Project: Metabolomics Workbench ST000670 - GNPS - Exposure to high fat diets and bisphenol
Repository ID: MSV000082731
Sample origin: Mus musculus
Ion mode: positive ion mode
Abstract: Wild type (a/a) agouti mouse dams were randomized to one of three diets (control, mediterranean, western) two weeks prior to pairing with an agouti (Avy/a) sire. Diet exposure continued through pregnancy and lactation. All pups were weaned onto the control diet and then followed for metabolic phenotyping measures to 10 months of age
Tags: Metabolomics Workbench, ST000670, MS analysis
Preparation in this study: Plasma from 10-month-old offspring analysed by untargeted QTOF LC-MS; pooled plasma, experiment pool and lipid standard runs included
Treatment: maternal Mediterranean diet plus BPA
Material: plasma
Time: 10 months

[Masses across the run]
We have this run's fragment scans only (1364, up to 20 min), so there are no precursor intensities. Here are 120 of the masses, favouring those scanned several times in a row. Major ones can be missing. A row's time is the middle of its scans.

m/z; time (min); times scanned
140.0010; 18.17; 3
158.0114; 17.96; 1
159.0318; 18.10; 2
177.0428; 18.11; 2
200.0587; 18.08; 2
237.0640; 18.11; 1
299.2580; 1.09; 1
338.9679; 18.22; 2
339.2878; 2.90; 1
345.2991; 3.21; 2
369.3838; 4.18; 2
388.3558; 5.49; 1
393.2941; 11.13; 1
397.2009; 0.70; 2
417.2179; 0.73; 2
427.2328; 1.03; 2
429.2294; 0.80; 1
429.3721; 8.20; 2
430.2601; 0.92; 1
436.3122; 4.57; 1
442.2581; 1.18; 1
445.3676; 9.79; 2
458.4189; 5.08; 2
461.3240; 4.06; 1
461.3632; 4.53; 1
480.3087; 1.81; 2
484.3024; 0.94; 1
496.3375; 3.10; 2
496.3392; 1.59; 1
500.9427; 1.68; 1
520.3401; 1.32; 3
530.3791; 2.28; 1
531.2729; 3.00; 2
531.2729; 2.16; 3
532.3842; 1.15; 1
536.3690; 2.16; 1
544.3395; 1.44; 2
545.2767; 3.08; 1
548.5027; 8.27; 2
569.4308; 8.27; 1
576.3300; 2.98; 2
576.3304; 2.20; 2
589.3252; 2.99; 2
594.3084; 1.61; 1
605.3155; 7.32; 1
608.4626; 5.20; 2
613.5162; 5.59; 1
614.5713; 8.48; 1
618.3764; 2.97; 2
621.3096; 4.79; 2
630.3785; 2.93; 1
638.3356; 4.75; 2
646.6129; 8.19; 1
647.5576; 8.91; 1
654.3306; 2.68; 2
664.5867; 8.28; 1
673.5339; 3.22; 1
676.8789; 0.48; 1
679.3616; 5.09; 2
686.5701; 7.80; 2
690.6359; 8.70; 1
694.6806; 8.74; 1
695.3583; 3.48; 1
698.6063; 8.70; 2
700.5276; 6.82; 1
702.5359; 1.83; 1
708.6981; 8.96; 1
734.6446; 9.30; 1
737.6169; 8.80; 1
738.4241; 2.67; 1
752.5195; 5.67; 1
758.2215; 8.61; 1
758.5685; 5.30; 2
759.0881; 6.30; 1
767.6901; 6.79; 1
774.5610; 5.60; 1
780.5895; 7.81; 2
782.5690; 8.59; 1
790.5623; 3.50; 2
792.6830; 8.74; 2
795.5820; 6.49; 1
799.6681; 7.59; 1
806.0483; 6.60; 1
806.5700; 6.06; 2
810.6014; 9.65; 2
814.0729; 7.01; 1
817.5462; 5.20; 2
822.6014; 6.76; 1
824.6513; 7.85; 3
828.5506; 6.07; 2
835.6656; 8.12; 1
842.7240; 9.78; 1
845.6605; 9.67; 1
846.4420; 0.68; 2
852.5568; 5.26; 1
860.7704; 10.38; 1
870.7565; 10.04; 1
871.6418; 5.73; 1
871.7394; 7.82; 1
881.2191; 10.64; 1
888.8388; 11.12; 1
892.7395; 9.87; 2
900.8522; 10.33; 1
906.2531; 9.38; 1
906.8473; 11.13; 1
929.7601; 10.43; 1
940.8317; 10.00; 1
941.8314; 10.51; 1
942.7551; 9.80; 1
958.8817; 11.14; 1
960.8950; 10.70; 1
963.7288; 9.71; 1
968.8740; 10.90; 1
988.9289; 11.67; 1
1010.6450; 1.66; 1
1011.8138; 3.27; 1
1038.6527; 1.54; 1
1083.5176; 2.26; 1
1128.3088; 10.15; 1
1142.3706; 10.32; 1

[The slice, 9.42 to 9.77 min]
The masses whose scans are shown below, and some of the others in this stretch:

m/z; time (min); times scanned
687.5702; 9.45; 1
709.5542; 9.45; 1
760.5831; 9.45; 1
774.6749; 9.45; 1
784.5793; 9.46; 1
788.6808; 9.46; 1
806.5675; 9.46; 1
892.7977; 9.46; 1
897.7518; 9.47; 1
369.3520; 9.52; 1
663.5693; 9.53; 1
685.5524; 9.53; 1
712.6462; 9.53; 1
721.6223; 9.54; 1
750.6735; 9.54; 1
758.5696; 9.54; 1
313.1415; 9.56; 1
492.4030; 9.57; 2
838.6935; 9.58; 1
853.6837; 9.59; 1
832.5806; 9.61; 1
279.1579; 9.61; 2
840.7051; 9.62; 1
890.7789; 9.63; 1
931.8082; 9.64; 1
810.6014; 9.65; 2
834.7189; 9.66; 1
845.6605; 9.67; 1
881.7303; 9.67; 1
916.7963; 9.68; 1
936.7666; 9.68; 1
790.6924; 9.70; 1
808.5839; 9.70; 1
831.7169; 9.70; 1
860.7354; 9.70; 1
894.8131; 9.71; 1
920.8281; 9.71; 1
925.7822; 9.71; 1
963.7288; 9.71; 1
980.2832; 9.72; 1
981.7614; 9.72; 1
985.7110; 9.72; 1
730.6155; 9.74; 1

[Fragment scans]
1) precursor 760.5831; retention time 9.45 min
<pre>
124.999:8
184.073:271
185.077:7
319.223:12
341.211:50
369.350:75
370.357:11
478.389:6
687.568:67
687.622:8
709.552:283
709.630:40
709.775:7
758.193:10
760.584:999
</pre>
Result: [M+H]+ of PC 34:1, C42H82NO8P (rule-based lipid annotation).
Peaks: m/z 184.073 C5H15NO4P+; m/z 369.350 C27H45+; m/z 687.568 C40H80O6P+ (C2H3NO2 lost); m/z 760.584 C42H83NO8P+ precursor

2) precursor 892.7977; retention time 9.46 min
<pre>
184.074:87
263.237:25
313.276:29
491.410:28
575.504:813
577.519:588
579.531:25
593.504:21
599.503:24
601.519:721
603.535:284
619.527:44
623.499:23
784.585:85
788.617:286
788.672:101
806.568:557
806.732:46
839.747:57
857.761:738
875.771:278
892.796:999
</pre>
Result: C55H106NO7+; most likely C55H102O7 as [M+NH4]+. No structure assigned. (p = 0.96). Likely class: Glycerolipids.
Peaks: m/z 575.504 C37H67O4+; m/z 577.519 C37H69O4+; m/z 603.535 C39H71O4+; m/z 619.527 C39H71O5+; m/z 806.732 C54H96NO3+; m/z 839.747 C55H99O5+ (2 H2O + NH3 lost); m/z 857.761 C55H101O6+ (H2O + NH3 lost); m/z 875.771 C55H103O7+ (NH3 lost); m/z 892.796 C55H106NO7+ precursor

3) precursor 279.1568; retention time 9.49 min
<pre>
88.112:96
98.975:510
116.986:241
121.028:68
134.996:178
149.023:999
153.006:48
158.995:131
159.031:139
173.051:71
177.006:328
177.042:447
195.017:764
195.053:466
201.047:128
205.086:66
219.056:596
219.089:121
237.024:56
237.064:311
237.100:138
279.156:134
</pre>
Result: C16H23O4+; most likely C16H22O4 as [M+H]+. No structure assigned. Much of the strong signal is not assigned to this ion.

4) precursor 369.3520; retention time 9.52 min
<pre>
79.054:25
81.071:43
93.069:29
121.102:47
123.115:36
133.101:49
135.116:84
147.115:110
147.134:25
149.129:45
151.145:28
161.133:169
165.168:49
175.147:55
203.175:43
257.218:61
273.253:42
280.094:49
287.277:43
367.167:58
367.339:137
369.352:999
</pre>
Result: Composition C27H45+; not identified further. A better scan would help confirm this.

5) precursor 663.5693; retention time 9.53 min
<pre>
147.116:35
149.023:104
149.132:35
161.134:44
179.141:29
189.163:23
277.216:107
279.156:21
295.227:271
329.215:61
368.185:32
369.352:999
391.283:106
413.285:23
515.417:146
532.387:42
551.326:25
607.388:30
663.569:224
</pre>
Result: C45H75O3+; most likely C45H74O3 as [M+H]+. No structure assigned. (p = 0.96).
Structure candidates for C45H74O3 [M+H]+, most likely first: CCCCCc1oc(CCCCCCC(=O)OC2CCC3(C)C(=CCC4C3CCC3(C)C(C(C)CCCC(C)C)CCC43)C2)c(C)c1C: 0.14; other: 0.86
Peaks: m/z 149.023 C8H5O3+; m/z 161.134 C12H17+; m/z 277.216 C18H29O2+; m/z 295.227 C18H31O3+; m/z 369.352 C27H45+; m/z 663.569 C45H75O3+ precursor

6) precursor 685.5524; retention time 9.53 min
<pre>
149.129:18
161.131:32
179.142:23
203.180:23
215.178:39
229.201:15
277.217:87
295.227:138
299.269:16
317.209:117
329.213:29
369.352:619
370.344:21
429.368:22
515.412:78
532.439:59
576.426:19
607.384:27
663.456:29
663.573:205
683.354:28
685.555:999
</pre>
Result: Appears at about the same time as scan 5, and together they fit one molecule, C45H74O3, as [M+H]+ there and [M+Na]+ here. So this ion is probably C45H74NaO3+.
Peaks: m/z 277.217 C18H29O2+; m/z 329.213 C21H29O3+; m/z 685.555 C45H74NaO3+ precursor

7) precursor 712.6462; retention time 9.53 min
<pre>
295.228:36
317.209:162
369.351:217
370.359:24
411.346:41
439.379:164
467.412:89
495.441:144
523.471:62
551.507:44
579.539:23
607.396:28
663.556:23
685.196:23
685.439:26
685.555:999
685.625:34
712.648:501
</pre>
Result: Tentative composition C43H86NO6+. A better scan would help confirm this.

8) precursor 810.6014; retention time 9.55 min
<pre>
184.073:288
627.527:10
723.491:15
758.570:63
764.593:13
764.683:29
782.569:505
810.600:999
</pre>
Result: Level 3: PC 38:4 | C46H84NO8P | [M+H]+.
Peaks: m/z 184.073 C5H15NO4P+; m/z 758.570 C42H81NO8P+ (C4H4 lost); m/z 782.569 C44H81NO8P+ (C2H4 lost); m/z 810.600 C46H85NO8P+ precursor

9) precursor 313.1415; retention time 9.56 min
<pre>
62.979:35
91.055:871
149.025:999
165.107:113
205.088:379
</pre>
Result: Likely Benzyl butyl phthalate, CCCCOC(=O)c1ccccc1C(=O)OCc1ccccc1 or a close isomer (C19H20O4, [M+H]+). (p = 0.81). Likely class: Benzene and substituted derivatives.
Structure candidates for C19H20O4 [M+H]+, most likely first: Benzyl butyl phthalate, CCCCOC(=O)c1ccccc1C(=O)OCc1ccccc1: 0.45; other: 0.55
Peaks: m/z 91.055 C7H7+; m/z 149.025 C8H5O3+ (C11H16O lost); m/z 205.088 C12H13O3+ (C7H8O lost)

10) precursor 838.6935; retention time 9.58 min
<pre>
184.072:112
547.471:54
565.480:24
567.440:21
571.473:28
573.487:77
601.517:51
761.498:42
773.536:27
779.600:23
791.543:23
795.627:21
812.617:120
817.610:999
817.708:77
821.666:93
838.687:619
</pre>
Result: Tentative composition C53H92NO6+.

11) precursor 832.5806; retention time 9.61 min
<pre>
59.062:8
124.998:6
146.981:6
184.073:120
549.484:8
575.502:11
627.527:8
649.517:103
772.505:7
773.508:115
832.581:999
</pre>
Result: Elutes with scan 8, and together they fit one molecule, C46H84NO8P, as [M+H]+ there and [M+Na]+ here. So this ion is probably C46H84NNaO8P+.
Peaks: m/z 146.981 C2H5NaO4P+; m/z 773.508 C43H75NaO8P+ (C3H9N lost); m/z 832.581 C46H84NNaO8P+ precursor

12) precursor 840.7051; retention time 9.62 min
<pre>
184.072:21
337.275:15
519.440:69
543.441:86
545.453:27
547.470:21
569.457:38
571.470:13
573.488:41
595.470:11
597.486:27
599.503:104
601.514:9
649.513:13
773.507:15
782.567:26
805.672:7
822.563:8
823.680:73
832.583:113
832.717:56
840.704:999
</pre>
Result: triacylglycerol; TG 50:6; C53H90O6; [M+NH4]+. Sum composition; the individual chains are not resolved.
Peaks: m/z 337.275 C21H37O3+; m/z 519.440 C33H59O4+; m/z 543.441 C35H59O4+; m/z 545.453 C35H61O4+; m/z 547.470 C35H63O4+; m/z 569.457 C37H61O4+; m/z 571.470 C37H63O4+; m/z 573.488 C37H65O4+; m/z 595.470 C39H63O4+; m/z 597.486 C39H65O4+; m/z 599.503 C39H67O4+; m/z 601.514 C39H69O4+; m/z 805.672 C53H89O5+ (H2O + NH3 lost); m/z 823.680 C53H91O6+ (NH3 lost); m/z 840.704 C53H94NO6+ precursor

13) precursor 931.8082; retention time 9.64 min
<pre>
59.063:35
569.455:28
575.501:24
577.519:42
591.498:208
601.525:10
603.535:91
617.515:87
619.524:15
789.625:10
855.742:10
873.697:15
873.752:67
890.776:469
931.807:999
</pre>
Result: Tentative composition C57H107N2O7+. This ion alone may not settle the call. (p = 0.73).
Peaks: m/z 569.455 C32H61N2O6+; m/z 873.752 C55H101O7+ (C2H6N2 lost); m/z 890.776 C55H104NO7+ (C2H3N lost); m/z 931.807 C57H107N2O7+ precursor

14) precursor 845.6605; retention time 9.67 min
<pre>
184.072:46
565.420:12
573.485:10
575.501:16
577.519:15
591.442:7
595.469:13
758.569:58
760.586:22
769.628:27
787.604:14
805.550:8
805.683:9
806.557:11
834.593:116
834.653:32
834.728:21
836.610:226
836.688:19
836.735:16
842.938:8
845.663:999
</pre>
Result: Comes out with scan 12, and together they fit one molecule, C53H90O6, as [M+NH4]+ there and [M+Na]+ here. That would make the ion C53H90NaO6+.

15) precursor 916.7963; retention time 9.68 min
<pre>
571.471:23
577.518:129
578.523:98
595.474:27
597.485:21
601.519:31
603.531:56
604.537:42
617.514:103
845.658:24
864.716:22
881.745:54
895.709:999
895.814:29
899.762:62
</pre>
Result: Tentative composition C57H106NO7+. A better scan would help confirm this. Much of the strong signal is not assigned to this ion.

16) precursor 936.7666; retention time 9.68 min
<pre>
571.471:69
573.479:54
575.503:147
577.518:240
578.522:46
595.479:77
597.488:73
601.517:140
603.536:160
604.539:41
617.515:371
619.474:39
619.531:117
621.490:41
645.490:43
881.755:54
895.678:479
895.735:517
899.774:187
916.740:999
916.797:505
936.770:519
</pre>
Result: Tentative composition C57H103NNaO7+. This ion alone may not settle the call.

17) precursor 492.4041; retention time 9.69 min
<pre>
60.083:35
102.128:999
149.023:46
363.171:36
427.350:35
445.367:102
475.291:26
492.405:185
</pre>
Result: Tentative composition C30H54NO4+. (p = 0.81).
Peaks: m/z 149.023 C8H5O3+; m/z 445.367 C29H49O3+ (CH5NO lost); m/z 492.405 C30H54NO4+ precursor

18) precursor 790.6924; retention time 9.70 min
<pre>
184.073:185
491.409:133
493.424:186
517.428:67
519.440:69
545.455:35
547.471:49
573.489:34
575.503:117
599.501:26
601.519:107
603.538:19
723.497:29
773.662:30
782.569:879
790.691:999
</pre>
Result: triacylglycerol; TG 46:3; C49H88O6; [M+NH4]+. Only the total of carbons and double bonds is known.
Peaks: m/z 491.409 C31H55O4+; m/z 493.424 C31H57O4+; m/z 517.428 C33H57O4+; m/z 519.440 C33H59O4+; m/z 547.471 C35H63O4+; m/z 575.503 C37H67O4+; m/z 601.519 C39H69O4+ (C10H23NO2 lost); m/z 790.691 C49H92NO6+ precursor

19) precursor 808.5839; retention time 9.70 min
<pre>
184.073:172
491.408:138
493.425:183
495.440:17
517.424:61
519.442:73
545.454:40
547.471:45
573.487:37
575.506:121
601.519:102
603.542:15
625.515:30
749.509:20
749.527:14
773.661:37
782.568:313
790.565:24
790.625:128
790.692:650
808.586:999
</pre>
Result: Composition C44H84NNaO8P+; not identified further. A better scan would help confirm this. (p = 0.96)

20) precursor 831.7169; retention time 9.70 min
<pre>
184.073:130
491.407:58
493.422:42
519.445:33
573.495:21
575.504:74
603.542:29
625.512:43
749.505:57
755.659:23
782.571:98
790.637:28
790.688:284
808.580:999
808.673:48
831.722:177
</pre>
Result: Tentative composition C51H95N2O6+. This ion alone may not settle the call. Much of the strong signal is not assigned to this ion.

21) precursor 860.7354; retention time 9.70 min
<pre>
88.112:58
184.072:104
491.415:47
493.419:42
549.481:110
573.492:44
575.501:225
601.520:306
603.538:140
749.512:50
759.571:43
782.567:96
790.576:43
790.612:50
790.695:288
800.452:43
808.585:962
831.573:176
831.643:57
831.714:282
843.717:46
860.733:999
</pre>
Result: Tentative composition C53H98NO7+. A better scan would help confirm this.

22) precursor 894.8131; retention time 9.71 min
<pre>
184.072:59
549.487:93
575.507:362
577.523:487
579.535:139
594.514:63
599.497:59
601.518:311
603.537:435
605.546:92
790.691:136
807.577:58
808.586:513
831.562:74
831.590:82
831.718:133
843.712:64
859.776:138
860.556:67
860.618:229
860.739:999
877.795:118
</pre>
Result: Tentative composition C55H108NO7+. A better scan would help confirm this.

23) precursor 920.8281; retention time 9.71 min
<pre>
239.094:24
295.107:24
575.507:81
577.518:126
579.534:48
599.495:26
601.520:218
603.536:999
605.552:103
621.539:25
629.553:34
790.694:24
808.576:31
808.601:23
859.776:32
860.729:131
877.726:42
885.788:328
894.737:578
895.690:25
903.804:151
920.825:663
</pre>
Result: Tentative composition C57H110NO7+.
Peaks: m/z 575.507 C37H67O4+; m/z 577.518 C37H69O4+; m/z 579.534 C37H71O4+; m/z 603.536 C39H71O4+; m/z 605.552 C39H73O4+; m/z 885.788 C57H105O6+ (H2O + NH3 lost); m/z 903.804 C57H107O7+ (NH3 lost); m/z 920.825 C57H110NO7+ precursor

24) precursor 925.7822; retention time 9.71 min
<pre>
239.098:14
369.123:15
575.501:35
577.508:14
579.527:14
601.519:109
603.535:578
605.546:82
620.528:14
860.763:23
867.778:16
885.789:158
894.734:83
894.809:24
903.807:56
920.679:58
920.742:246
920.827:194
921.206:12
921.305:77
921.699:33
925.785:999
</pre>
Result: Tentative composition C57H106NaO7+.

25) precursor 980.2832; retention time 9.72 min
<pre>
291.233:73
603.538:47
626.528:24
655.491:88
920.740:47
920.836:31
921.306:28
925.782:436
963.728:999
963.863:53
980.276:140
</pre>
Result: Likely siloxane background ion. A better scan would help confirm this. (p = 0.89)

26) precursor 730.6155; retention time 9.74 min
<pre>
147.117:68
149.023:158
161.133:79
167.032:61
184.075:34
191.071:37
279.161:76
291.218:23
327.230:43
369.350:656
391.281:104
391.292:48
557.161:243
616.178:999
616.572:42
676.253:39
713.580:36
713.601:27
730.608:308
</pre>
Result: Tentative composition C49H80NO3+. A better scan would help confirm this. Much of the strong signal is not assigned to this ion.

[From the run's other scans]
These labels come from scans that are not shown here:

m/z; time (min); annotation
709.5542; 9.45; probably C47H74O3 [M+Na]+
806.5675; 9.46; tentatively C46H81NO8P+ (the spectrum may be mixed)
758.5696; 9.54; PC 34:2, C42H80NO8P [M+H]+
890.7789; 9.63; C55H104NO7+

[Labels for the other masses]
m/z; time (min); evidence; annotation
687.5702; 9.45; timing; probably [M+H]+ of the molecule that gives 709.5542 (C47H74O3)
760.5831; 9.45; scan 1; PC 34:1, C42H82NO8P [M+H]+
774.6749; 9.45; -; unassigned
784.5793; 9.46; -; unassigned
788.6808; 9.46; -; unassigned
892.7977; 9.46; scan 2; probably C55H102O7 [M+NH4]+
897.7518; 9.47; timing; probably [M+Na]+ of the molecule that gives 892.7977 (C55H102O7)
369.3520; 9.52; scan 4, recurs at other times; probably C27H45+ (perhaps background, or a peak's tail)
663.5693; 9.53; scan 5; probably C45H74O3 [M+H]+
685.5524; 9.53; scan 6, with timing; probably [M+Na]+ of the molecule that gives 663.5693 (C45H74O3)
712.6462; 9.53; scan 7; tentatively C43H86NO6+
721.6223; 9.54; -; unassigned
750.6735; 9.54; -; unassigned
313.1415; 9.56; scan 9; likely Benzyl butyl phthalate or an isomer, C19H20O4 [M+H]+, usually a lab contaminant
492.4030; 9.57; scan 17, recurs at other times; tentatively C30H54NO4+ (perhaps background, or a peak's tail)
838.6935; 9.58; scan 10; tentatively C53H92NO6+
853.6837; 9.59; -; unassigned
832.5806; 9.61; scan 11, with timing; probably [M+Na]+ of the molecule that gives 810.6014 (PC 38:4)
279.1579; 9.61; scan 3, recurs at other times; probably C16H22O4 [M+H]+ (the spectrum may be mixed) (perhaps background, or a peak's tail)
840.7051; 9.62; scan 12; TG 50:6, C53H90O6 [M+NH4]+
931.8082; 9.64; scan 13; tentatively C57H107N2O7+
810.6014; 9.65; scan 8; PC 38:4, C46H84NO8P [M+H]+
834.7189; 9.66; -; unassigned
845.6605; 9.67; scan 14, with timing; probably [M+Na]+ of the molecule that gives 840.7051 (TG 50:6)
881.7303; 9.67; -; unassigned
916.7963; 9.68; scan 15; tentatively C57H106NO7+ (the spectrum may be mixed)
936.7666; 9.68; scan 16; tentatively C57H103NNaO7+
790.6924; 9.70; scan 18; TG 46:3, C49H88O6 [M+NH4]+
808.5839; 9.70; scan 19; probably C44H84NNaO8P+
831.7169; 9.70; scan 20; tentatively C51H95N2O6+ (the spectrum may be mixed)
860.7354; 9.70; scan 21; tentatively C53H98NO7+
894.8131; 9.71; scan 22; tentatively C55H108NO7+
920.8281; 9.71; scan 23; tentatively C57H110NO7+
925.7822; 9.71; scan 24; tentatively C57H106NaO7+
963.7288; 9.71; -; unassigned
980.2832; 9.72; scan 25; probably a siloxane background ion
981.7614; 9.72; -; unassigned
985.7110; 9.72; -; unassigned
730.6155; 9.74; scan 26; tentatively C49H80NO3+ (the spectrum may be mixed)

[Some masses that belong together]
- At 9.45 min, 2 masses probably come from one molecule, C47H74O3: 709.5542 [M+Na]+ and 687.5702 [M+H]+.
- At 9.46 min, 2 masses probably come from one molecule, C55H102O7: 892.7977 [M+NH4]+ and 897.7518 [M+Na]+.
- At 9.53 min, 2 masses probably come from one molecule, C45H74O3: 663.5693 [M+H]+ and 685.5524 [M+Na]+.
- At 9.62 min, 2 masses probably come from one molecule, TG 50:6 (C53H90O6): 840.7051 [M+NH4]+ and 845.6605 [M+Na]+.
- At 9.65 min, 2 masses probably come from one molecule, PC 38:4 (C46H84NO8P): 810.6014 [M+H]+ and 832.5806 [M+Na]+.